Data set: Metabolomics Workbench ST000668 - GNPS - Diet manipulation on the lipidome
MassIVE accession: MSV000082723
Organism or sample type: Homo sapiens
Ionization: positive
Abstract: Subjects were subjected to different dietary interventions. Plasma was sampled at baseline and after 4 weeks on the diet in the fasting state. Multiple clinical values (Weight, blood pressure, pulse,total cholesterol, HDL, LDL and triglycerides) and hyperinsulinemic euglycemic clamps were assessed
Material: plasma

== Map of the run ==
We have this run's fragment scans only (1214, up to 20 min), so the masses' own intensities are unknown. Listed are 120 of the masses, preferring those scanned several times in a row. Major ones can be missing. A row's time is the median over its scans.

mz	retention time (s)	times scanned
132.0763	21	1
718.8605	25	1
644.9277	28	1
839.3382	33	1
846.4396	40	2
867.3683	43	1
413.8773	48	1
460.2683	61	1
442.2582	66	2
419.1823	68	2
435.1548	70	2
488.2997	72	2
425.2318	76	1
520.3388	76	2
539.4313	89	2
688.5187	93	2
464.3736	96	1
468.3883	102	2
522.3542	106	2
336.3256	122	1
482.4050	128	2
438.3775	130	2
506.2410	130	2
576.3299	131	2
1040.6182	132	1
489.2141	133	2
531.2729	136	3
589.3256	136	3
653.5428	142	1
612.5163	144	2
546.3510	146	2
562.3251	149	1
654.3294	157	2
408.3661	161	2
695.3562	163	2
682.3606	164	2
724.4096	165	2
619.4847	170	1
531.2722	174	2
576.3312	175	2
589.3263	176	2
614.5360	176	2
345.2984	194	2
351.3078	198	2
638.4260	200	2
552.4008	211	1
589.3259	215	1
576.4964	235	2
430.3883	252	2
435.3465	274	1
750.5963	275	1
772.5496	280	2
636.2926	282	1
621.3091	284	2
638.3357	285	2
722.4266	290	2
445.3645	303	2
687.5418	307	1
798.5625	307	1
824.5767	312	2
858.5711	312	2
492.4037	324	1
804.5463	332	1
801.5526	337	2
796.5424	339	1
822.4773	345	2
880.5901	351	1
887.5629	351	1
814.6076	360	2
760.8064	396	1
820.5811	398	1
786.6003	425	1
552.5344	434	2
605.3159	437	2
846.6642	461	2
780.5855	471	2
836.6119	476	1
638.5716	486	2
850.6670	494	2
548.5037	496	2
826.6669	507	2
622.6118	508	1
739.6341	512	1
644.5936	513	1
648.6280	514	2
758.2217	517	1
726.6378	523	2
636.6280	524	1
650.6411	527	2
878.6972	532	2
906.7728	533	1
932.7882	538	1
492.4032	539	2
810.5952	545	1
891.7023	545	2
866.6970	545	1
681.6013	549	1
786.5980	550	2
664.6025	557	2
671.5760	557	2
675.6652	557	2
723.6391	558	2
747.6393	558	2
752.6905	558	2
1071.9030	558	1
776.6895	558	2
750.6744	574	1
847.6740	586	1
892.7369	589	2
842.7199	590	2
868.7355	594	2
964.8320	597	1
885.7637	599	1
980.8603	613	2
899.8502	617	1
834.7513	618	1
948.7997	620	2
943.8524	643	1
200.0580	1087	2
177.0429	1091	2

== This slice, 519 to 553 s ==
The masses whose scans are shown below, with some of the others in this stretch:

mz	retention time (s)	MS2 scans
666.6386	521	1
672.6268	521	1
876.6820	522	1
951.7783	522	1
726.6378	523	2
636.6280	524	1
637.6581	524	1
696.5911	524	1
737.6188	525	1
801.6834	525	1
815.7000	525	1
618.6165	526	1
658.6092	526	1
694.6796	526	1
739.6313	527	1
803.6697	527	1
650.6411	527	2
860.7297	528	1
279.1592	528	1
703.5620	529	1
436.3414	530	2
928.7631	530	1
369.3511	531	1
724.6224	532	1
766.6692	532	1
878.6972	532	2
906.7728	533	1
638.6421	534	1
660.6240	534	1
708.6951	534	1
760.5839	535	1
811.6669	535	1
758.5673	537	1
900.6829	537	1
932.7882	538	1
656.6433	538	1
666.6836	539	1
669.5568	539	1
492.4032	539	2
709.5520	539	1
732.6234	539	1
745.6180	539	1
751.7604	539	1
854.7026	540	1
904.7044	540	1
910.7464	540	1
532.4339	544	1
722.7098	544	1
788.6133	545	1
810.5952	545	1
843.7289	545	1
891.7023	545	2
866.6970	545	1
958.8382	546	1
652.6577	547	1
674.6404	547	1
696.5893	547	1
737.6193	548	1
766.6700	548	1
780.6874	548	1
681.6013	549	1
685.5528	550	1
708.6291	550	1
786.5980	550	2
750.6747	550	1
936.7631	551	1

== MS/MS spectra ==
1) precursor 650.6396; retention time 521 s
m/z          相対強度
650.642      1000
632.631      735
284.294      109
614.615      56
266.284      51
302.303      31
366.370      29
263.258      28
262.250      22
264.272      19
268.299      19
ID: Ion formula C42H84NO3+; adduct and structure open. Class: Sphingolipids.
Peaks: 650.642: C42H84NO3+ (precursor); 632.631: C42H82NO2+; 302.303: C18H40NO2+; 284.294: C18H38NO+; 266.284: C18H36N+

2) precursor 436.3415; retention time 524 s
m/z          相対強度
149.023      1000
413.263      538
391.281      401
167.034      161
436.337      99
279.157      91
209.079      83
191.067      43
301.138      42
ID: Ion formula C26H46NO4+; adduct and structure open. Class: Benzene and substituted derivatives. A better scan would help confirm this.
Possible structures for C26H42O4 [M+NH4]+ (probability): 0.20 Dinonyl phthalate, CCCCCCCCCOC(=O)c1ccccc1C(=O)OCCCCCCCCC; 0.06 2-octadecoxycarbonylbenzoic acid, CCCCCCCCCCCCCCCCCCOC(=O)c1ccccc1C(=O)O; 0.05 Octyl decyl phthalate, CCCCCCCCCCOC(=O)c1ccccc1C(=O)OCCCCCCCC; 0.04 2-(2-methylheptadecan-4-yloxycarbonyl)benzoic acid, CCCCCCCCCCCCCC(CC(C)C)OC(=O)c1ccccc1C(=O)O; 0.04 2-(16-methylheptadecan-5-yloxycarbonyl)benzoic acid, CCCCC(CCCCCCCCCCC(C)C)OC(=O)c1ccccc1C(=O)O; 0.61 other
Peaks: 436.337: C26H46NO4+ (precursor); 279.157: C16H23O4+; 167.034: C8H7O4+; 149.023: C8H5O3+

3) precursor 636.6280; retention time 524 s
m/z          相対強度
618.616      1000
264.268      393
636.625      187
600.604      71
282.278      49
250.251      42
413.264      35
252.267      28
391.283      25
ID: ceramide; Cer 18:1;O2/23:0; C41H81NO3; [M+H]+. Double-bond positions are not determined.
Peaks: 636.625: C41H82NO3+ (precursor); 618.616: C41H80NO2+; 600.604: C41H78NO+; 282.278: C18H36NO+; 264.268: C18H34N+; 250.251: C17H32N+

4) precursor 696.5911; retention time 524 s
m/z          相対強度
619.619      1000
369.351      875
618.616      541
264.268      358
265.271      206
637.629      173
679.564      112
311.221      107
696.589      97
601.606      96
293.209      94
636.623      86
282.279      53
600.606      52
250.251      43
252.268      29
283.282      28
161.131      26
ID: Ion formula probably C45H78NO4+.

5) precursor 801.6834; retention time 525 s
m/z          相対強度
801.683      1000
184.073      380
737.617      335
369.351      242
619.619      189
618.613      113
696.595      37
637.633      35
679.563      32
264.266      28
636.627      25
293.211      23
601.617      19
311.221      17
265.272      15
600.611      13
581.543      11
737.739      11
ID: sphingomyelin; SM 41:1;O2; C46H93N2O6P; [M+H]+. Only the total of carbons and double bonds is known.
Peaks: 801.683: C46H94N2O6P+ (precursor); 737.617: C45H86O5P+; 636.627: C41H82NO3+; 619.619: C45H79+; 369.351: C27H45+; 293.211: C18H29O3+; 184.073: C5H15NO4P+

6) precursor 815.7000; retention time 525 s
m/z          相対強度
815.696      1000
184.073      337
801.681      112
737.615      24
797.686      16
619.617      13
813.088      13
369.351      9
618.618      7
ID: Level 3: SM 42:1;O2 | C47H95N2O6P | [M+H]+. Only the total of carbons and double bonds is known.
Peaks: 815.696: C47H96N2O6P+ (precursor); 801.681: C46H94N2O6P+; 797.686: C47H94N2O5P+; 184.073: C5H15NO4P+

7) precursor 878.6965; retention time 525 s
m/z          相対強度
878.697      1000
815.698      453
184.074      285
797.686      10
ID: Ion formula probably C52H97NO7P+.

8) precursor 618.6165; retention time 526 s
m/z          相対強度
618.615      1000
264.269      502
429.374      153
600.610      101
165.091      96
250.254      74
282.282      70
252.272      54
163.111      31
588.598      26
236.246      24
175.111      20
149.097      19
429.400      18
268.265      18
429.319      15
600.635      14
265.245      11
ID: Comes out with scan 3, and the two masses fit one molecule, C41H81NO3, as [M+H]+ there and [M+H-H2O]+ here. That would make the ion C41H80NO2+.
Peaks: 618.615: C41H80NO2+ (precursor); 600.610: C41H78NO+; 264.269: C18H34N+; 250.254: C17H32N+; 175.111: C12H15O+; 165.091: C10H13O2+; 163.111: C11H15O+

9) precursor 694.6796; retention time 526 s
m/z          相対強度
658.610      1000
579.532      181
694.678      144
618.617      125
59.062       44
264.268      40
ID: Likely inorganic or metal-containing ion.

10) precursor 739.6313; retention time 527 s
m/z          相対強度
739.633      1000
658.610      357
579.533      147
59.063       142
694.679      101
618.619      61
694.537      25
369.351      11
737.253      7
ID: Ion formula probably C47H83N2O4+. Another ion of the same compound would help confirm this.
Peaks: 739.633: C47H83N2O4+ (precursor); 658.610: C43H80NO3+; 618.619: C41H80NO2+; 579.533: C37H71O4+

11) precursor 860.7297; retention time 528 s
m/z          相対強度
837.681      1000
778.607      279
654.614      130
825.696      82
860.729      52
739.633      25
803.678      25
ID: Ion formula C53H98NO7+; adduct and structure open. A better scan would help confirm this. Much of the strong signal is not assigned to this ion.

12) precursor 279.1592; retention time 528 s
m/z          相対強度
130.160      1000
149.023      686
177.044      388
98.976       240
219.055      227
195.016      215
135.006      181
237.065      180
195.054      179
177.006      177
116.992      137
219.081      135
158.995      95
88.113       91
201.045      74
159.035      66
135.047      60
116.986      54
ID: Ion formula probably C16H23O4+. Much of the strong signal is not assigned to this ion.

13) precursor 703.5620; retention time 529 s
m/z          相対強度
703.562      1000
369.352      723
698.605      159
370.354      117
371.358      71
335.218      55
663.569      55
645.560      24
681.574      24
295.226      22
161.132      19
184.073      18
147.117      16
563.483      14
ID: Ion formula probably C45H76NaO4+.
Peaks: 703.562: C45H76NaO4+ (precursor); 369.352: C27H45+; 335.218: C18H32NaO4+

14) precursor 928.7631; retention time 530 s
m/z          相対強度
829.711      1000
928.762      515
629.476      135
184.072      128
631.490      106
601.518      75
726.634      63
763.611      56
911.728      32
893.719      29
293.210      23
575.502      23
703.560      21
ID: Ion formula probably C57H102NO8+.
Peaks: 928.762: C57H102NO8+ (precursor); 829.711: C56H93O4+; 763.611: C46H83O8+; 631.490: C39H67O6+; 629.476: C39H65O6+; 601.518: C39H69O4+

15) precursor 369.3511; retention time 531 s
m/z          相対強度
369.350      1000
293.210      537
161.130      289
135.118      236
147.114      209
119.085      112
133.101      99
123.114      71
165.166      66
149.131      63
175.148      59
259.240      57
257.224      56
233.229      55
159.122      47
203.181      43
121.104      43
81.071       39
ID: Ion formula C27H45+; adduct and structure open. A better scan would help confirm this.

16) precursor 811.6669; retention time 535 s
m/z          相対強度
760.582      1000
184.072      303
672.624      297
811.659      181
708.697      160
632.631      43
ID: Ion formula probably C47H92N2O6P+.

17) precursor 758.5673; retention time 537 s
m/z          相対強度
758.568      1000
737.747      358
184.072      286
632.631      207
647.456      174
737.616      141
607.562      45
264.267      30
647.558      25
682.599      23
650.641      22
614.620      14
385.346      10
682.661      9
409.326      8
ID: Level 3: PC 34:2 | C42H80NO8P | [M+H]+. Only the total of carbons and double bonds is known.
Peaks: 758.568: C42H81NO8P+ (precursor); 647.558: C41H75O5+; 264.267: C18H34N+; 184.072: C5H15NO4P+

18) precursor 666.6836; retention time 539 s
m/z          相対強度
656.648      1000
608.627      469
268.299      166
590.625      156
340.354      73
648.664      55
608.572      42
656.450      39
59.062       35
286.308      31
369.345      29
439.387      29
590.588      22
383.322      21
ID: Likely inorganic or metal-containing ion.

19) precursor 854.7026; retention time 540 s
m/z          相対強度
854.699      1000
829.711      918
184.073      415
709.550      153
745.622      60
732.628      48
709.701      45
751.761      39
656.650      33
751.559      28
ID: Ion formula probably C50H97NO7P+.

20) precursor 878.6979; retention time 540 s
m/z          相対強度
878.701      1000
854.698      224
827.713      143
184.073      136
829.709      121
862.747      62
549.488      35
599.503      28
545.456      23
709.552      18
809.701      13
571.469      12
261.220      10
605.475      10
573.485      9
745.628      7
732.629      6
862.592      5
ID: ether phosphatidylcholine; PC O-44:5; C52H96NO7P; [M+H]+. Sum composition; the individual chains are not resolved.
Peaks: 878.701: C52H97NO7P+ (precursor); 709.552: C42H78O6P+; 599.503: C39H67O4+; 571.469: C37H63O4+; 549.488: C35H65O4+; 545.456: C35H61O4+; 261.220: C18H29O+; 184.073: C5H15NO4P+

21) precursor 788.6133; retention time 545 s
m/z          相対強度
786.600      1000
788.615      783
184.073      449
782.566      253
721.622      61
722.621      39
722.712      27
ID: Ion formula probably C44H87NO8P+.

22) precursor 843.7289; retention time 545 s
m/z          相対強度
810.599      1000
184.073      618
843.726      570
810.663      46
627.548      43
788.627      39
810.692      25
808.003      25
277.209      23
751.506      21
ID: Level 3: SM 44:1;O2 | C49H99N2O6P | [M+H]+. Only the total of carbons and double bonds is known.
Peaks: 843.726: C49H100N2O6P+ (precursor); 627.548: C38H76O4P+; 184.073: C5H15NO4P+

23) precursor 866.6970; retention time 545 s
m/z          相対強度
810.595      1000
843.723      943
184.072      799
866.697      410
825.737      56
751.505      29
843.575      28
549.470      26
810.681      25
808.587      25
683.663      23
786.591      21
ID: The ion is best explained as C51H97NO7P+.
Peaks: 866.697: C51H97NO7P+ (precursor); 184.072: C5H15NO4P+

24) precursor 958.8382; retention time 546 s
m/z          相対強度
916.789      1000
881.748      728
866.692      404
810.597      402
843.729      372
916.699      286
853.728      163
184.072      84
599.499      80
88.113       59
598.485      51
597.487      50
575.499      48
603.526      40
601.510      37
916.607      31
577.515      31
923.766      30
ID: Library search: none. No formula scored well. Mass differences fit C3H6 to 916.789. Low-mass fragments fit 88.113 C5H14N+.

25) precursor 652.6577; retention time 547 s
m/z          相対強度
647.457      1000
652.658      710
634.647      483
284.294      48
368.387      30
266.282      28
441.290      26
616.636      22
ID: Ion formula probably C42H86NO3+.

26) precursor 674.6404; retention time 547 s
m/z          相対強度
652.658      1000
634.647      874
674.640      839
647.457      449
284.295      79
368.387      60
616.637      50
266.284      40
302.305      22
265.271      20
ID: Ion formula probably C42H85NNaO3+.

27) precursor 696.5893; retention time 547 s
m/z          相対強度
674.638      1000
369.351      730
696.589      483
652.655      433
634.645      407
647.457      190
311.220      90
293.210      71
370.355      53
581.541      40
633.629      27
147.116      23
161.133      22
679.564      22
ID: Ion formula probably C45H78NO4+. Much of the strong signal is not assigned to this ion.

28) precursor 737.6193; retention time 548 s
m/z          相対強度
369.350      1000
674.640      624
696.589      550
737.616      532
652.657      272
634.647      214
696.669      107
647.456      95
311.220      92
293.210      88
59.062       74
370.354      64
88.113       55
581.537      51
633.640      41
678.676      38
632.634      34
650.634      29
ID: Ion formula probably C47H81N2O4+. Another ion of the same compound would help confirm this.
Peaks: 737.616: C47H81N2O4+ (precursor); 696.589: C45H78NO4+; 369.350: C27H45+; 311.220: C18H31O4+; 293.210: C18H29O3+; 88.113: C5H14N+

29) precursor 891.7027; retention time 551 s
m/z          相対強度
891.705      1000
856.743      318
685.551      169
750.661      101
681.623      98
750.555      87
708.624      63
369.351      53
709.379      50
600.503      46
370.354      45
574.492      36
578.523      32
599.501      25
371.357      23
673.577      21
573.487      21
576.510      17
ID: Ion formula probably C55H96NaO7+. Another ion of the same compound would help confirm this.

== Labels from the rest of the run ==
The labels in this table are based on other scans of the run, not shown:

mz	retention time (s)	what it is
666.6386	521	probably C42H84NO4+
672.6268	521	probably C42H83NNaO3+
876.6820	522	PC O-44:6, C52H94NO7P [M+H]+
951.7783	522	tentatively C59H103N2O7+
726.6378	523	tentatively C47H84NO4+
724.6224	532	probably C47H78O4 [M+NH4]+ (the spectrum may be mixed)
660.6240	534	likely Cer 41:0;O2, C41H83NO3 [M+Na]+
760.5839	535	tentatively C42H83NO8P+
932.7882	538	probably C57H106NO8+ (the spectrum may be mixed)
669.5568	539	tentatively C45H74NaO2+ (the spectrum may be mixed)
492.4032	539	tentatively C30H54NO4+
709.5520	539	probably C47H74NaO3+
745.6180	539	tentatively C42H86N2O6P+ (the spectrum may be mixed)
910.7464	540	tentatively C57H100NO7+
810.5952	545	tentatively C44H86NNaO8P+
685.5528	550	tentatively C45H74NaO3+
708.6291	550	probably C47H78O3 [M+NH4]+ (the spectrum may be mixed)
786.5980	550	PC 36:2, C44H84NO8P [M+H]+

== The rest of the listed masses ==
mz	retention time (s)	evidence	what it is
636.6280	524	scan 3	Cer 18:1;O2/23:0, C41H81NO3 [M+H]+
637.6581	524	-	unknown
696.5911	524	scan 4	tentatively C45H78NO4+
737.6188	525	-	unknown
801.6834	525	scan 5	SM 41:1;O2, C46H93N2O6P [M+H]+
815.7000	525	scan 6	SM 42:1;O2, C47H95N2O6P [M+H]+
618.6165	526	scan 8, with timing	probably [M+H-H2O]+ of the molecule that gives 636.6280 (Cer 18:1;O2/23:0)
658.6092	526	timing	probably [M+Na]+ of the molecule that gives 636.6280 (Cer 18:1;O2/23:0)
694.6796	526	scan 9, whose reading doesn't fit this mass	unknown
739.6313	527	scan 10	tentatively C47H83N2O4+
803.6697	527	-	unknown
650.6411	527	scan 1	C42H84NO3+
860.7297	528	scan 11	probably C53H98NO7+ (the spectrum may be mixed)
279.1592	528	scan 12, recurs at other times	tentatively C16H23O4+ (the spectrum may be mixed) (perhaps background, or a peak's tail)
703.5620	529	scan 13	tentatively C45H76NaO4+
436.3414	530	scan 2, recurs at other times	probably C26H46NO4+ (perhaps background, or a peak's tail)
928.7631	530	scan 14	tentatively C57H102NO8+
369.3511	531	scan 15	probably C27H45+
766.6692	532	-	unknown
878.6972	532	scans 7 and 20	PC O-44:5, C52H96NO7P [M+H]+
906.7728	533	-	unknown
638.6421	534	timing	probably [M+H]+ of the molecule that gives 660.6240 (likely Cer 41:0;O2)
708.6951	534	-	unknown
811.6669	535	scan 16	tentatively C47H92N2O6P+
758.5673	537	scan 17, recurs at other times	PC 34:2, C42H80NO8P [M+H]+ (perhaps background, or a peak's tail)
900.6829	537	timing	probably [M+Na]+ of the molecule that gives 878.6972 (PC O-44:5)
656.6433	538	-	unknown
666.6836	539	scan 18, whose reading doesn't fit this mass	unknown
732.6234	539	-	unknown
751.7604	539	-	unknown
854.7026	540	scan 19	tentatively C50H97NO7P+
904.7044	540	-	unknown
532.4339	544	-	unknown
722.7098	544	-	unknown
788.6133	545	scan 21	tentatively C44H87NO8P+
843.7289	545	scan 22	SM 44:1;O2, C49H99N2O6P [M+H]+
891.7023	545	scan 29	tentatively C55H96NaO7+
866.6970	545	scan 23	C51H97NO7P+
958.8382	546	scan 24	unknown
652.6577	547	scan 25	tentatively C42H86NO3+
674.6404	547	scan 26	tentatively C42H85NNaO3+
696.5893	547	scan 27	tentatively C45H78NO4+ (the spectrum may be mixed)
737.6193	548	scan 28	tentatively C47H81N2O4+
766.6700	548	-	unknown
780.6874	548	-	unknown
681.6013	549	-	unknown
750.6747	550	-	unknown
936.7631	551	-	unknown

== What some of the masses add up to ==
- At 524 s, 3 masses probably come from one molecule, Cer 18:1;O2/23:0 (C41H81NO3): 636.6280 [M+H]+, 658.6092 [M+Na]+ and 618.6165 [M+H-H2O]+.
- At 532 s, 2 masses probably come from one molecule, PC O-44:5 (C52H96NO7P): 878.6972 [M+H]+ and 900.6829 [M+Na]+.
- At 534 s, 2 masses probably come from one molecule, likely Cer 41:0;O2 (C41H83NO3): 660.6240 [M+Na]+ and 638.6421 [M+H]+.